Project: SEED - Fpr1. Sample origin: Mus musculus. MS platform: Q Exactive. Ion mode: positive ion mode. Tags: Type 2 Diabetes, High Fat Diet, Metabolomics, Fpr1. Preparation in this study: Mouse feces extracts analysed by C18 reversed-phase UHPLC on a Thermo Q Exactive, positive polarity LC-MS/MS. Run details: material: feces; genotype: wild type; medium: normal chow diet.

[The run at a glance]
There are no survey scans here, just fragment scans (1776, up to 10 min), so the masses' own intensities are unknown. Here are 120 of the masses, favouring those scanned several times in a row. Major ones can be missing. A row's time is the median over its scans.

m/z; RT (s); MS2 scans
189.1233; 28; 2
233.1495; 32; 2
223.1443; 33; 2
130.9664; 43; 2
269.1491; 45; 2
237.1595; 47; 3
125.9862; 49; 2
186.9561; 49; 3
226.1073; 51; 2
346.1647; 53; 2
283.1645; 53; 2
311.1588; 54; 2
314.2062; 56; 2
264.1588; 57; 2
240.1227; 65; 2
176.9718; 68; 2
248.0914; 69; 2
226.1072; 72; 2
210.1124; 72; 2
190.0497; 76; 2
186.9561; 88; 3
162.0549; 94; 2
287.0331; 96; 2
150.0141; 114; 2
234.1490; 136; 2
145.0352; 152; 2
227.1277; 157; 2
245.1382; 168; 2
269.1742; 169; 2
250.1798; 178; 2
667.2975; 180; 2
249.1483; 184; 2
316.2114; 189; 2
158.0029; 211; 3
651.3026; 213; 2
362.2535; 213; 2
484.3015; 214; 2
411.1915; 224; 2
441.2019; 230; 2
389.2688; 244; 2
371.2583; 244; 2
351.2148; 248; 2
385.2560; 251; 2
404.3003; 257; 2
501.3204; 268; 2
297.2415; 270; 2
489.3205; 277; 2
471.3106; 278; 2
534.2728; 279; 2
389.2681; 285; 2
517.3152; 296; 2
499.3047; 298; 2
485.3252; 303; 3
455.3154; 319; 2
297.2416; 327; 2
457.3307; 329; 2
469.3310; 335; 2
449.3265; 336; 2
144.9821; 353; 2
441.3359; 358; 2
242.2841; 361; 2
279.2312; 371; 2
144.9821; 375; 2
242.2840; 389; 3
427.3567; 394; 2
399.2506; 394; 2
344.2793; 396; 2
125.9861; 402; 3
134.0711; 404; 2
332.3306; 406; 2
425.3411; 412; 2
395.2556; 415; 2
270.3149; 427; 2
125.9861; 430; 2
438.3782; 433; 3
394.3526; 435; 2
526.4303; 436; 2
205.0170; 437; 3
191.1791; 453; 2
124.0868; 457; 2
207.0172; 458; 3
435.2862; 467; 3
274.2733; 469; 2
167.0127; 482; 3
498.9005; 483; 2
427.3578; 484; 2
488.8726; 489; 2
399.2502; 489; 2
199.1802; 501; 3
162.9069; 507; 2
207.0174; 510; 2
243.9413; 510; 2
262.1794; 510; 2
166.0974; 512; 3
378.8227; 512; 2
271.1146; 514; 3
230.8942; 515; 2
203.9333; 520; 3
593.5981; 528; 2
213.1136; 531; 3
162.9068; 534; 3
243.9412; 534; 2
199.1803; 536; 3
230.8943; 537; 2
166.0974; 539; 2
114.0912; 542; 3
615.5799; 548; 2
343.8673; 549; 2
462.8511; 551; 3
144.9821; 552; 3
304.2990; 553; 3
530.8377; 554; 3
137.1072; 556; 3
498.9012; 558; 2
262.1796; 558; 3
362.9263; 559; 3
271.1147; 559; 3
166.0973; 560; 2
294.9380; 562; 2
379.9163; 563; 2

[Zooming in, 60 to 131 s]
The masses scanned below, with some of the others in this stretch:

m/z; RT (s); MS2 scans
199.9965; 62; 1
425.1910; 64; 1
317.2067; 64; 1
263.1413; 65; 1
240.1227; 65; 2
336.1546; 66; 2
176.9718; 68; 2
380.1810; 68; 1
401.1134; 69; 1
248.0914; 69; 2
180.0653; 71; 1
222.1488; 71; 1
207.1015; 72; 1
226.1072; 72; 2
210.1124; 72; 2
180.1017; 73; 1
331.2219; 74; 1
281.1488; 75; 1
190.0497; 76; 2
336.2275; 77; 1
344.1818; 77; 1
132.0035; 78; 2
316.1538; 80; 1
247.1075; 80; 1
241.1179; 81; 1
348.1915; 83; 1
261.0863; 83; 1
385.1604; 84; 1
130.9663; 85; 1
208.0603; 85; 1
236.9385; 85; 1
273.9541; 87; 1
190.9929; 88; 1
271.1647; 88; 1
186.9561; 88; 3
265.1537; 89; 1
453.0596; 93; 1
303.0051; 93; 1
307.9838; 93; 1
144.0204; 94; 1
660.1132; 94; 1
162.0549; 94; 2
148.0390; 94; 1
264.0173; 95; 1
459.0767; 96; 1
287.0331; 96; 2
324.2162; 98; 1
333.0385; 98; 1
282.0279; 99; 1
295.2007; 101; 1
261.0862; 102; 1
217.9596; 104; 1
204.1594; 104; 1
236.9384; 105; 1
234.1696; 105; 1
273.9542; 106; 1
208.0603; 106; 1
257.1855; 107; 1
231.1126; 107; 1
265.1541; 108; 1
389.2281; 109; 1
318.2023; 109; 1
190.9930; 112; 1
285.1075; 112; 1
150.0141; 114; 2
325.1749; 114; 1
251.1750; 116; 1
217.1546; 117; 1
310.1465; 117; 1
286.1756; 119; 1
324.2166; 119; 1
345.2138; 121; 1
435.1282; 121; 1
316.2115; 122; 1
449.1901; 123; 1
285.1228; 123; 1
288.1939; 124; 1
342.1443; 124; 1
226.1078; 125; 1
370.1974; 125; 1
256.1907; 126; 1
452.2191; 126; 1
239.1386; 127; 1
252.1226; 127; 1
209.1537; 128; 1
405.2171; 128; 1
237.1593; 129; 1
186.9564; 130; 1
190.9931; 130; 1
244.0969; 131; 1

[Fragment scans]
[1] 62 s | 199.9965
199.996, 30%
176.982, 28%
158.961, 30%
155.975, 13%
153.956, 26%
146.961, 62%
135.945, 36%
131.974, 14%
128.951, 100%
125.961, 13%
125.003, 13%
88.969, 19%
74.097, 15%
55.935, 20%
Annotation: Reads as inorganic or metal-containing ion. (p = 0.80)

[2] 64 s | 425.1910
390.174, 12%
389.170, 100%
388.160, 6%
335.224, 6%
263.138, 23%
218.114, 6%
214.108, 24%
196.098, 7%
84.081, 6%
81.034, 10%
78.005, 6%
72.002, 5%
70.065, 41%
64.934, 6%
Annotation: Likely formula C20H28N2O8 ([M+H]+, ion C20H29N2O8+). (p = 0.89). Likely class: Carboxylic acids and derivatives. A better scan would help confirm this.
Candidates for C20H28N2O8 [M+H]+, with the chance of each: O=C(O)C(Cc1ccccc1)NC(=O)C1CCCN1CC(=O)C(O)C(O)C(O)CO (in silico) (0.08); O=C(O)C(Cc1ccccc1)NC(=O)C1CCCN1CC1(O)OC(CO)C(O)C1O (in silico) (0.07); none of these (0.85)
Peaks: 70.065 = C4H8N+; 81.034 = C5H5O+; 84.081 = C5H10N+; 196.098 = C10H14NO3+; 214.108 = C10H16NO4+; 263.138 = C14H19N2O3+; 389.170 = C20H25N2O6+ (loss of 2 H2O)

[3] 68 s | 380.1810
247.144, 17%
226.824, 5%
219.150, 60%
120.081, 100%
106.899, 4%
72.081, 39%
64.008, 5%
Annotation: [M+H]+ of C18H25N3O6; a weak lead is Val-Phe-Asp, CC(C)C(N)C(=O)NC(Cc1ccccc1)C(=O)NC(CC(=O)O)C(=O)O or something close to it. (p = 0.62). Likely class: Polypeptides.
Peaks: 72.081 = C4H10N+; 120.081 = C8H10N+; 219.150 = C13H19N2O+; 247.144 = C14H19N2O2+

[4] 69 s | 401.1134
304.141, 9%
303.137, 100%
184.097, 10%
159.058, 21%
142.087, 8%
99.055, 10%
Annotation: Tentatively S-acetylphosphopantotheine, CC(=O)SCCNC(=O)CCNC(=O)C(O)C(C)(C)COP(=O)(O)O (C13H25N2O8PS, [M+H]+). (p = 0.68). Likely class: Carboxylic acids and derivatives.
Candidates for C13H25N2O8PS [M+H]+, with the chance of each: S-acetylphosphopantotheine, CC(=O)SCCNC(=O)CCNC(=O)C(O)C(C)(C)COP(=O)(O)O (0.68); none of these (0.32)
Peaks: 99.055 = C4H7N2O+; 142.087 = C7H12NO2+; 159.058 = C6H11N2OS+; 184.097 = C9H14NO3+; 303.137 = C13H23N2O4S+ (loss of H3PO4)

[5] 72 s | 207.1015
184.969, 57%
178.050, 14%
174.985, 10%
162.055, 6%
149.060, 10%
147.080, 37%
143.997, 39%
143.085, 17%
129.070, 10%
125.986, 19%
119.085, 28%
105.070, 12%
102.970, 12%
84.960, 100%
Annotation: Best ion formula, uncertain: C12H15O3+. Some main peaks are unassigned, so the spectrum may be mixed.

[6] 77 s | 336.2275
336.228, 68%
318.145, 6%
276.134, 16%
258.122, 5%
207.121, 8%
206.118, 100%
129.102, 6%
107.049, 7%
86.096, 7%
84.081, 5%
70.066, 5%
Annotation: Best ion formula, uncertain: C18H30N3O3+. (p = 0.57).
Candidates for C18H29N3O3 [M+H]+, with the chance of each: CC(=O)NCCCCNCCCNC(=O)CCc1ccc(O)cc1 (in silico) (0.17); none of these (0.83)
Peaks: 70.066 = C4H8N+; 84.081 = C5H10N+; 86.096 = C5H12N+; 107.049 = C7H7O+; 129.102 = C6H13N2O+; 206.118 = C12H16NO2+; 336.228 = C18H30N3O3+ precursor

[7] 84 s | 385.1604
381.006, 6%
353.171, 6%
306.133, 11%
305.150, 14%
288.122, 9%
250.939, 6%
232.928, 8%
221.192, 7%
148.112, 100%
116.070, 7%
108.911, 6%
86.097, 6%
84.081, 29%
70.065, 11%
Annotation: Ranked ion formulas (unconfirmed): C17H25N2O8+, score 0.60. If C17H25N2O8+: assigned ions: 306.133 C16H20NO5+, 305.150 C16H21N2O4+, 148.112 C10H14N+, 116.070 C5H10NO2+, 86.097 C5H12N+, 84.081 C5H10N+, 70.065 C4H8N+. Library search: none.

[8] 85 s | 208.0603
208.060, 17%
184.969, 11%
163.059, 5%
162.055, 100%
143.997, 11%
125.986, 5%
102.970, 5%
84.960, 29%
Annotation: Probably not a sample metabolite as such: calcium adduct ion, CaC4H14N3O4+. (p = 0.60)

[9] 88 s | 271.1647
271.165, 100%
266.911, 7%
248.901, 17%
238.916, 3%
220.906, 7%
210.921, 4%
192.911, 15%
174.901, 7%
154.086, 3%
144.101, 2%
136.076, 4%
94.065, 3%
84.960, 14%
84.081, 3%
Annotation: Reads as inorganic or metal-containing ion. (p = 0.80)

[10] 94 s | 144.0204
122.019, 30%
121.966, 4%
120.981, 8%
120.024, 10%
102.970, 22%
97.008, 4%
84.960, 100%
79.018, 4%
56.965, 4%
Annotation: Reads as inorganic or metal-containing ion. (p = 0.80)

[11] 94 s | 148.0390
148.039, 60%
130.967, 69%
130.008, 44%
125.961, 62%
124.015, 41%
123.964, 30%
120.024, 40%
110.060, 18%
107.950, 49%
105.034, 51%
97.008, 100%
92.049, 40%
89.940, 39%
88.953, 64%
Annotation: Best ion formula, uncertain: C8H6NO2+. A better scan would help confirm this. Some main peaks are unassigned, so the spectrum may be mixed.

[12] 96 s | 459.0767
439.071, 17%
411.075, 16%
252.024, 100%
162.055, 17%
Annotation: Precursor loses HF to 439.071, CH4S to 411.075. No formula scored well. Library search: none.

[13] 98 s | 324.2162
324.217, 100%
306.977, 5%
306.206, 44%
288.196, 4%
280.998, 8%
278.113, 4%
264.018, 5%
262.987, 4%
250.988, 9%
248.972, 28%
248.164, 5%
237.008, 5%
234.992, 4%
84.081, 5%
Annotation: Best ion formula, uncertain: C18H30NO4+. A better scan would help confirm this.

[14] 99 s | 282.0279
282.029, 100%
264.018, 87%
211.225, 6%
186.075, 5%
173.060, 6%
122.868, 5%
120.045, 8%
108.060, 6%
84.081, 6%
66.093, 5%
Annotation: Precursor loses H2O to 264.018. By mass alone: 84.081 C5H10N+. Ranked ion formulas (unconfirmed): C8H12NO8S+, score 0.33. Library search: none.

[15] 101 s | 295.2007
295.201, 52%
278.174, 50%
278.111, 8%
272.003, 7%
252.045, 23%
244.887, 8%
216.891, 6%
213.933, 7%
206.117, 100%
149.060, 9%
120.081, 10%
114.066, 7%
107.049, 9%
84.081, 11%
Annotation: Best ion formula, uncertain: C16H27N2O3+. A better scan would help confirm this. (p = 0.88).
Peaks: 84.081 = C5H10N+; 107.049 = C7H7O+; 120.081 = C8H10N+; 149.060 = C9H9O2+; 206.117 = C12H16NO2+ (loss of C4H11NO); 278.174 = C16H24NO3+ (loss of NH3); 295.201 = C16H27N2O3+ precursor

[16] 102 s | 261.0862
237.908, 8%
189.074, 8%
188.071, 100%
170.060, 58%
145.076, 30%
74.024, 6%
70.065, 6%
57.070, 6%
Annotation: [M+H]+ of C13H12N2O4, probably O=C(O)C1Cc2c([nH]c3ccccc23)C(C(=O)O)N1. (p = 0.72).
Candidates for C13H12N2O4 [M+H]+, with the chance of each: O=C(O)C1Cc2c([nH]c3ccccc23)C(C(=O)O)N1 (0.72); none of these (0.28)
Peaks: 70.065 = C4H8N+; 74.024 = C2H4NO2+; 145.076 = C9H9N2+; 170.060 = C11H8NO+ (loss of C2H5NO3); 188.071 = C11H10NO2+ (loss of C2H3NO2)

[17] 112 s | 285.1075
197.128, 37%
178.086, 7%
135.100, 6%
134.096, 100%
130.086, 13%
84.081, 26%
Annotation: C12H17N2O6+ fits the precursor's mass; [M+H]+ of C12H16N2O6. Structure not assigned.
Peaks: 84.081 = C5H10N+; 130.086 = C6H12NO2+; 134.096 = C9H12N+; 178.086 = C10H12NO2+; 197.128 = C10H17N2O2+ (loss of C2O4)

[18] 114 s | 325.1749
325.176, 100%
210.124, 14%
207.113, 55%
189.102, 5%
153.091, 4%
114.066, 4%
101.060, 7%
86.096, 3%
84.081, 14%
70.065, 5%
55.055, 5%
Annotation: Composition C16H25N2O5+; not identified further. A better scan would help confirm this. (p = 0.93).
Peaks: 55.055 = C4H7+; 70.065 = C4H8N+; 84.081 = C5H10N+; 86.096 = C5H12N+; 101.060 = C5H9O2+; 153.091 = C9H13O2+; 189.102 = C11H13N2O+; 207.113 = C11H15N2O2+; 210.124 = C12H18O3+•; 325.176 = C16H25N2O5+ precursor

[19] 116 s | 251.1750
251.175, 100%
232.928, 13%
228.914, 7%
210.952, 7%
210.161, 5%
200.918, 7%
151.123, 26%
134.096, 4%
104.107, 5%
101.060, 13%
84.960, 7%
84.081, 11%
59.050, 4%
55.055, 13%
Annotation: Best ion formula, uncertain: C14H23N2O2+. A better scan would help confirm this. (p = 0.73).
Peaks: 55.055 = C4H7+; 59.050 = C3H7O+; 84.081 = C5H10N+; 101.060 = C5H9O2+; 104.107 = C5H14NO+; 134.096 = C9H12N+; 151.123 = C9H15N2+; 251.175 = C14H23N2O2+ precursor

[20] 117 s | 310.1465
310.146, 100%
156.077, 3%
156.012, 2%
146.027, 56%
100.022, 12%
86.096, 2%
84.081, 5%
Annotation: Best formula C16H23NO3S as [M+H]+; not identified further.
Peaks: 84.081 = C5H10N+; 86.096 = C5H12N+; 100.022 = C4H6NS+; 146.027 = C5H8NO2S+; 156.012 = C6H6NO2S+; 310.146 = C16H24NO3S+ precursor

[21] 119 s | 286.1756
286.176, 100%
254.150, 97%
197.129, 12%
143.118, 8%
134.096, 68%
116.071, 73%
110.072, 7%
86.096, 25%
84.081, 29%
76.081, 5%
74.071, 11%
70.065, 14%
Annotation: Likely formula C13H23N3O4 ([M+H]+, ion C13H24N3O4+). (p = 0.91).
Candidates for C13H23N3O4 [M+H]+, with the chance of each: CC(C)CC(N)C(=O)NCC(=O)N1CCCC1C(=O)O (0.07); Gly-Ile-Pro, CCC(C)C(NC(=O)CN)C(=O)N1CCCC1C(=O)O (0.03); none of these (0.90)
Peaks: 70.065 = C4H8N+; 84.081 = C5H10N+; 86.096 = C5H12N+; 110.072 = C5H8N3+; 116.071 = C5H10NO2+; 134.096 = C9H12N+; 143.118 = C7H15N2O+; 197.129 = C10H17N2O2+ (loss of C3H7NO2); 254.150 = C12H20N3O3+ (loss of CH4O); 286.176 = C13H24N3O4+ precursor

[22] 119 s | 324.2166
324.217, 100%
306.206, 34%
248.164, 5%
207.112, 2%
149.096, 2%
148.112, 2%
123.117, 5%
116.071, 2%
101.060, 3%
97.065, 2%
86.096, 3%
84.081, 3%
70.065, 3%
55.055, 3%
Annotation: Likely formula C18H29NO4 ([M+H]+, ion C18H30NO4+). (p = 0.80).
Peaks: 55.055 = C4H7+; 70.065 = C4H8N+; 84.081 = C5H10N+; 86.096 = C5H12N+; 97.065 = C6H9O+; 101.060 = C5H9O2+; 116.071 = C5H10NO2+; 123.117 = C9H15+; 148.112 = C10H14N+; 149.096 = C10H13O+; 248.164 = C15H22NO2+ (loss of C3H8O2); 306.206 = C18H28NO3+ (loss of H2O); 324.217 = C18H30NO4+ precursor

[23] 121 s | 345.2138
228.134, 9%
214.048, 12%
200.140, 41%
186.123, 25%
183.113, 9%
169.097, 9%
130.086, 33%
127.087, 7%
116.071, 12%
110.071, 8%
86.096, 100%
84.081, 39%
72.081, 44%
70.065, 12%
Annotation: Likely formula C15H28N4O5 ([M+H]+, ion C15H29N4O5+). (p = 0.95).
Candidates for C15H28N4O5 [M+H]+, with the chance of each: Asn-Val-Ile, CCC(C)C(NC(=O)C(NC(=O)C(N)CC(N)=O)C(C)C)C(=O)O (0.16); Asn-Val-Leu, CC(C)CC(NC(=O)C(NC(=O)C(N)CC(N)=O)C(C)C)C(=O)O (0.06); none of these (0.78)
Peaks: 70.065 = C4H8N+; 72.081 = C4H10N+; 84.081 = C5H10N+; 86.096 = C5H12N+; 110.071 = C5H8N3+; 116.071 = C5H10NO2+; 127.087 = C6H11N2O+; 130.086 = C6H12NO2+; 169.097 = C8H13N2O2+; 183.113 = C9H15N2O2+; 186.123 = C8H16N3O2+; 200.140 = C9H18N3O2+; 228.134 = C10H18N3O3+

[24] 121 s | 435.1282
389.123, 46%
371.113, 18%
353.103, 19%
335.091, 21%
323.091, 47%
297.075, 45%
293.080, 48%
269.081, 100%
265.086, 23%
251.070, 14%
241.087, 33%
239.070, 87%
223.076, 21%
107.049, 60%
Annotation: Composition C21H23O10+; not identified further. (p = 0.99).
Peaks: 107.049 = C7H7O+; 223.076 = C15H11O2+; 239.070 = C15H11O3+; 241.087 = C15H13O3+; 251.070 = C16H11O3+; 265.086 = C17H13O3+; 269.081 = C16H13O4+; 293.080 = C18H13O4+; 297.075 = C17H13O5+; 323.091 = C19H15O5+; 335.091 = C20H15O5+; 353.103 = C20H17O6+; 371.113 = C20H19O7+ (loss of CH2O2 + H2O); 389.123 = C20H21O8+ (loss of CH2O2)

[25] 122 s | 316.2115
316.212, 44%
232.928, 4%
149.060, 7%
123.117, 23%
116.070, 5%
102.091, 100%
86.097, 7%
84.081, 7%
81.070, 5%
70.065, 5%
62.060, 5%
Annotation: Likely formula C16H29NO5 ([M+H]+, ion C16H30NO5+). (p = 0.96). Likely class: Fatty Acyls.
Candidates for C16H29NO5 [M+H]+, with the chance of each: COC(=O)CCC(=O)OCCN1C(C)(C)CC(O)CC1(C)C (0.10); CC1(C)CC(OC(=O)CCCC(=O)O)CC(C)(C)N1CCO (in silico) (0.04); COC(=O)CCC(=O)OC1CC(C)(C)N(CCO)C(C)(C)C1 (in silico) (0.04); none of these (0.82)
Peaks: 62.060 = C2H8NO+; 70.065 = C4H8N+; 81.070 = C6H9+; 84.081 = C5H10N+; 86.097 = C5H12N+; 102.091 = C5H12NO+; 116.070 = C5H10NO2+; 123.117 = C9H15+; 149.060 = C9H9O2+; 316.212 = C16H30NO5+ precursor

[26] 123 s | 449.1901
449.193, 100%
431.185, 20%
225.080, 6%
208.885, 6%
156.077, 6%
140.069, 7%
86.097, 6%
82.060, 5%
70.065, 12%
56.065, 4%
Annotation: By mass alone: 86.097 C5H12N+, 70.065 C4H8N+. No formula scored well. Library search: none.

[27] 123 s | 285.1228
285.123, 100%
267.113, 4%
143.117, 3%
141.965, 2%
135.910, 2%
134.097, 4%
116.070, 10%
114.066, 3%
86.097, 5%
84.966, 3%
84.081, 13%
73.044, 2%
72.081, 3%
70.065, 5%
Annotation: Best ion formula, uncertain: C16H17N2O3+. Another ion of the same compound would help confirm this. (p = 0.72).
Peaks: 70.065 = C4H8N+; 72.081 = C4H10N+; 84.081 = C5H10N+; 116.070 = C5H10NO2+; 134.097 = C9H12N+; 267.113 = C16H15N2O2+ (loss of H2O); 285.123 = C16H17N2O3+ precursor

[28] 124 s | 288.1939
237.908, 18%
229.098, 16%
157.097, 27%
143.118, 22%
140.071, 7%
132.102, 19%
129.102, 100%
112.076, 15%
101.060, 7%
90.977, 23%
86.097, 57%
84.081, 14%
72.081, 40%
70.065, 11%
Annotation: By mass alone: 140.071 C7H10NO2+, 132.102 C6H14NO2+, 112.076 C6H10NO+, 101.060 C5H9O2+, 86.097 C5H12N+, 84.081 C5H10N+, 72.081 C4H10N+, 70.065 C4H8N+. No formula scored well. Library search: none.

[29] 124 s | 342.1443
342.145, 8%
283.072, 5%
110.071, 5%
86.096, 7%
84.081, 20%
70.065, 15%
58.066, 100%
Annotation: Best ion formula, uncertain: C18H20N3O4+. (p = 0.65).
Peaks: 58.066 = C3H8N+; 70.065 = C4H8N+; 84.081 = C5H10N+; 86.096 = C5H12N+; 110.071 = C5H8N3+; 283.072 = C15H11N2O4+ (loss of C3H9N); 342.145 = C18H20N3O4+ precursor

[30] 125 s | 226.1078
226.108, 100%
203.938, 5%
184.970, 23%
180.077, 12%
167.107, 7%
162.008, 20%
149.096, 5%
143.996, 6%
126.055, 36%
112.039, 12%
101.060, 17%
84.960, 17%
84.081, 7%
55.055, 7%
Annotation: Best ion formula, uncertain: C11H16NO4+. (p = 0.61).
Peaks: 55.055 = C4H7+; 84.081 = C5H10N+; 101.060 = C5H9O2+; 112.039 = C5H6NO2+; 126.055 = C6H8NO2+; 149.096 = C10H13O+ (loss of CH3NO3); 167.107 = C10H15O2+ (loss of CHNO2); 226.108 = C11H16NO4+ precursor

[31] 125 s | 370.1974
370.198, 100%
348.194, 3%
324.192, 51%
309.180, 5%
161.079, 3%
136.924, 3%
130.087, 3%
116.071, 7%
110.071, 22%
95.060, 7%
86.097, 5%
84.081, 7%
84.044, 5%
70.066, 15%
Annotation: Likely formula C17H27N3O6 ([M+H]+, ion C17H28N3O6+). (p = 0.85). Likely class: Carboxylic acids and derivatives.
Candidates for C17H27N3O6 [M+H]+, with the chance of each: O=C(O)CCCCCCCCC(O)C(=O)NC(Cc1cnc[nH]1)C(=O)O (in silico) (0.09); O=C(O)CCCCCCCC(O)CC(=O)NC(Cc1cnc[nH]1)C(=O)O (in silico) (0.05); none of these (0.86)
Peaks: 70.066 = C4H8N+; 84.044 = C4H6NO+; 84.081 = C5H10N+; 86.097 = C5H12N+; 95.060 = C5H7N2+; 110.071 = C5H8N3+; 116.071 = C5H10NO2+; 130.087 = C6H12NO2+; 309.180 = C16H25N2O4+ (loss of CH3NO2); 324.192 = C16H26N3O4+ (loss of CH2O2); 370.198 = C17H28N3O6+ precursor

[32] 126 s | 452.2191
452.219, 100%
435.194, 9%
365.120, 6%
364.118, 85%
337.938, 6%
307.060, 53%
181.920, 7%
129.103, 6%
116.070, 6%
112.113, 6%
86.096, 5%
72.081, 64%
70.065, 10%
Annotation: Precursor loses NH3 to 435.194. By mass alone: 129.103 C6H13N2O+, 116.070 C5H10NO2+, 112.113 C7H14N+, 86.096 C5H12N+, 72.081 C4H10N+, 70.065 C4H8N+. Ranked ion formulas (unconfirmed): C25H30N3O5+, score 0.27. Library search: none.

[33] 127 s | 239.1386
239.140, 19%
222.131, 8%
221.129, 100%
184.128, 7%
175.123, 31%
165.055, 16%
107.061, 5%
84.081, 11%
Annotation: Composition C12H19N2O3+; not identified further. (p = 0.99).
Candidates for C12H18N2O3 [M+H]+, with the chance of each: NCCCNC(Cc1ccc(O)cc1)C(=O)O (0.12); none of these (0.88)
Peaks: 84.081 = C5H10N+; 107.061 = C6H7N2+; 165.055 = C9H9O3+ (loss of C3H10N2); 175.123 = C11H15N2+ (loss of CH2O2 + H2O); 221.129 = C12H17N2O2+ (loss of H2O); 239.140 = C12H19N2O3+ precursor

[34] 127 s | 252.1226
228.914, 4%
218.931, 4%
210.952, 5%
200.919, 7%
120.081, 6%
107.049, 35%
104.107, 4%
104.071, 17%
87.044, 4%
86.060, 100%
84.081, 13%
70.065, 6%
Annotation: Likely formula C13H17NO4 ([M+H]+, ion C13H18NO4+). (p = 0.94). Likely class: Carboxylic acids and derivatives.
Candidates for C13H17NO4 [M+H]+, with the chance of each: O=C(O)CCCNC(=O)CCc1ccc(O)cc1 (in silico) (0.21); none of these (0.79)
Peaks: 70.065 = C4H8N+; 84.081 = C5H10N+; 86.060 = C4H8NO+; 87.044 = C4H7O2+; 104.071 = C4H10NO2+; 104.107 = C5H14NO+; 107.049 = C7H7O+; 120.081 = C8H10N+

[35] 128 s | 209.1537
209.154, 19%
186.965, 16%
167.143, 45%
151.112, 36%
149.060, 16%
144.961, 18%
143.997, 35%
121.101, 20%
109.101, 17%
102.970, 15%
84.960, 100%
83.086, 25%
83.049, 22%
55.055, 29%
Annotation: Composition C13H21O2+; not identified further.

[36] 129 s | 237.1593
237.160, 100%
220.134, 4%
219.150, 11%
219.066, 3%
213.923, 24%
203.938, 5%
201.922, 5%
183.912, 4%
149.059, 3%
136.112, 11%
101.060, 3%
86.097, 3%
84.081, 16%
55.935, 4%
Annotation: Best ion formula, uncertain: C13H21N2O2+. (p = 0.76).
Peaks: 84.081 = C5H10N+; 86.097 = C5H12N+; 101.060 = C5H9O2+; 136.112 = C9H14N+; 149.059 = C9H9O2+ (loss of C4H12N2); 219.150 = C13H19N2O+ (loss of H2O); 220.134 = C13H18NO2+ (loss of NH3); 237.160 = C13H21N2O2+ precursor

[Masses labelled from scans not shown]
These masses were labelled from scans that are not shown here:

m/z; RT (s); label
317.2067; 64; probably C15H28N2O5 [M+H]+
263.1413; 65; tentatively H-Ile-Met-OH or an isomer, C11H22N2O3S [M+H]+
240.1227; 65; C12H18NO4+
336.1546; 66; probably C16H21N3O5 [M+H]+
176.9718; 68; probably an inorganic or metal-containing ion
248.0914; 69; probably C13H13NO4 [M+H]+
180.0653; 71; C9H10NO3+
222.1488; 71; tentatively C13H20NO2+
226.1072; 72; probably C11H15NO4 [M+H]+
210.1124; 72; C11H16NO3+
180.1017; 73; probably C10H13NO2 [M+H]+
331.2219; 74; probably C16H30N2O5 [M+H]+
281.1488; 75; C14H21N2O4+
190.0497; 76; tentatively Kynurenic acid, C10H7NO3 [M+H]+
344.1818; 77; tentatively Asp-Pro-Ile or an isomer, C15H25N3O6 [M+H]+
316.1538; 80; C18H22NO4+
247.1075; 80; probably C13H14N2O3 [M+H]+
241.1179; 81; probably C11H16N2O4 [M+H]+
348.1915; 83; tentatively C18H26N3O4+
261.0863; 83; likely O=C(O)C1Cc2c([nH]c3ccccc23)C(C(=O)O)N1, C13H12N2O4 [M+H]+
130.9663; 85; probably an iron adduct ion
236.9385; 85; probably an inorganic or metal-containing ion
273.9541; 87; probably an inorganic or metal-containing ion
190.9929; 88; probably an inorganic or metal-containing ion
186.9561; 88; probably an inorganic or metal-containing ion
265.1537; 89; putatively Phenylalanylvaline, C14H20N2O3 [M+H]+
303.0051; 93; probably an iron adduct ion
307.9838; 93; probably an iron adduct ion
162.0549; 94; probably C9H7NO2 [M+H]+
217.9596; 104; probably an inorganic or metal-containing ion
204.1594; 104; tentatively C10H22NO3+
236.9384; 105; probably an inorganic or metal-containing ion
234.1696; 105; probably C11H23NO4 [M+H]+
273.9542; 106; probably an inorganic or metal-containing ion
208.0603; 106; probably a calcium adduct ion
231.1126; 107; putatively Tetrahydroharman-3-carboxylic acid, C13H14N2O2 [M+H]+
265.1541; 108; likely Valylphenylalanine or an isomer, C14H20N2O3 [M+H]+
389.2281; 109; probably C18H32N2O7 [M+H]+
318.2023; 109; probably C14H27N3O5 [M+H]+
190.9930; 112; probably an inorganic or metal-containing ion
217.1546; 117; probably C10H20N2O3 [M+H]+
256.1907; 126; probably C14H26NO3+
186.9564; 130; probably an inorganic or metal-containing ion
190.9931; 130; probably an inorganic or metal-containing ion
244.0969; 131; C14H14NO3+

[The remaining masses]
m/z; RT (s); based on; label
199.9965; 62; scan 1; probably an inorganic or metal-containing ion
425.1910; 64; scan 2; probably C20H28N2O8 [M+H]+
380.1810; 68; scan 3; tentatively Val-Phe-Asp or an isomer, C18H25N3O6 [M+H]+
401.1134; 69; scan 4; tentatively S-acetylphosphopantotheine, C13H25N2O8PS [M+H]+
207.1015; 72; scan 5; tentatively C12H15O3+ (the spectrum may be mixed)
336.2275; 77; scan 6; tentatively C18H30N3O3+
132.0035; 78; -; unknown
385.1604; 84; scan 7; unknown
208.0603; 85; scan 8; probably a calcium adduct ion
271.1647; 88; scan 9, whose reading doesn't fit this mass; unknown
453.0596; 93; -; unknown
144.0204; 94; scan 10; probably an inorganic or metal-containing ion
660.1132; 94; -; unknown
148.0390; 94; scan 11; tentatively C8H6NO2+ (the spectrum may be mixed)
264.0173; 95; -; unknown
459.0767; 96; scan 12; unknown
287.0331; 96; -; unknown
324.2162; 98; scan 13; tentatively C18H30NO4+
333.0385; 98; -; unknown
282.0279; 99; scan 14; unknown
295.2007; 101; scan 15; tentatively C16H27N2O3+
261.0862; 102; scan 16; likely O=C(O)C1Cc2c([nH]c3ccccc23)C(C(=O)O)N1, C13H12N2O4 [M+H]+
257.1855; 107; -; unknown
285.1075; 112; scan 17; probably C12H16N2O6 [M+H]+
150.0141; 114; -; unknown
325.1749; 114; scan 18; probably C16H25N2O5+
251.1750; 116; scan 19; tentatively C14H23N2O2+
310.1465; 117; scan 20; probably C16H23NO3S [M+H]+
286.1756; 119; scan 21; probably C13H23N3O4 [M+H]+
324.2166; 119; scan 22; probably C18H29NO4 [M+H]+
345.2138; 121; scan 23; probably C15H28N4O5 [M+H]+
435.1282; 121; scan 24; C21H23O10+
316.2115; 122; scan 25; probably C16H29NO5 [M+H]+
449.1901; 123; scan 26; unknown
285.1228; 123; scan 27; tentatively C16H17N2O3+
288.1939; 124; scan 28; unknown
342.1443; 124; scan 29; tentatively C18H20N3O4+
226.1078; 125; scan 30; tentatively C11H16NO4+
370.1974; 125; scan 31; probably C17H27N3O6 [M+H]+
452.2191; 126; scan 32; unknown
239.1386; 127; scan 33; C12H19N2O3+
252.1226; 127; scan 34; probably C13H17NO4 [M+H]+
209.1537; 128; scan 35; probably C13H21O2+
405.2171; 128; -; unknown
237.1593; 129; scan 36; tentatively C13H21N2O2+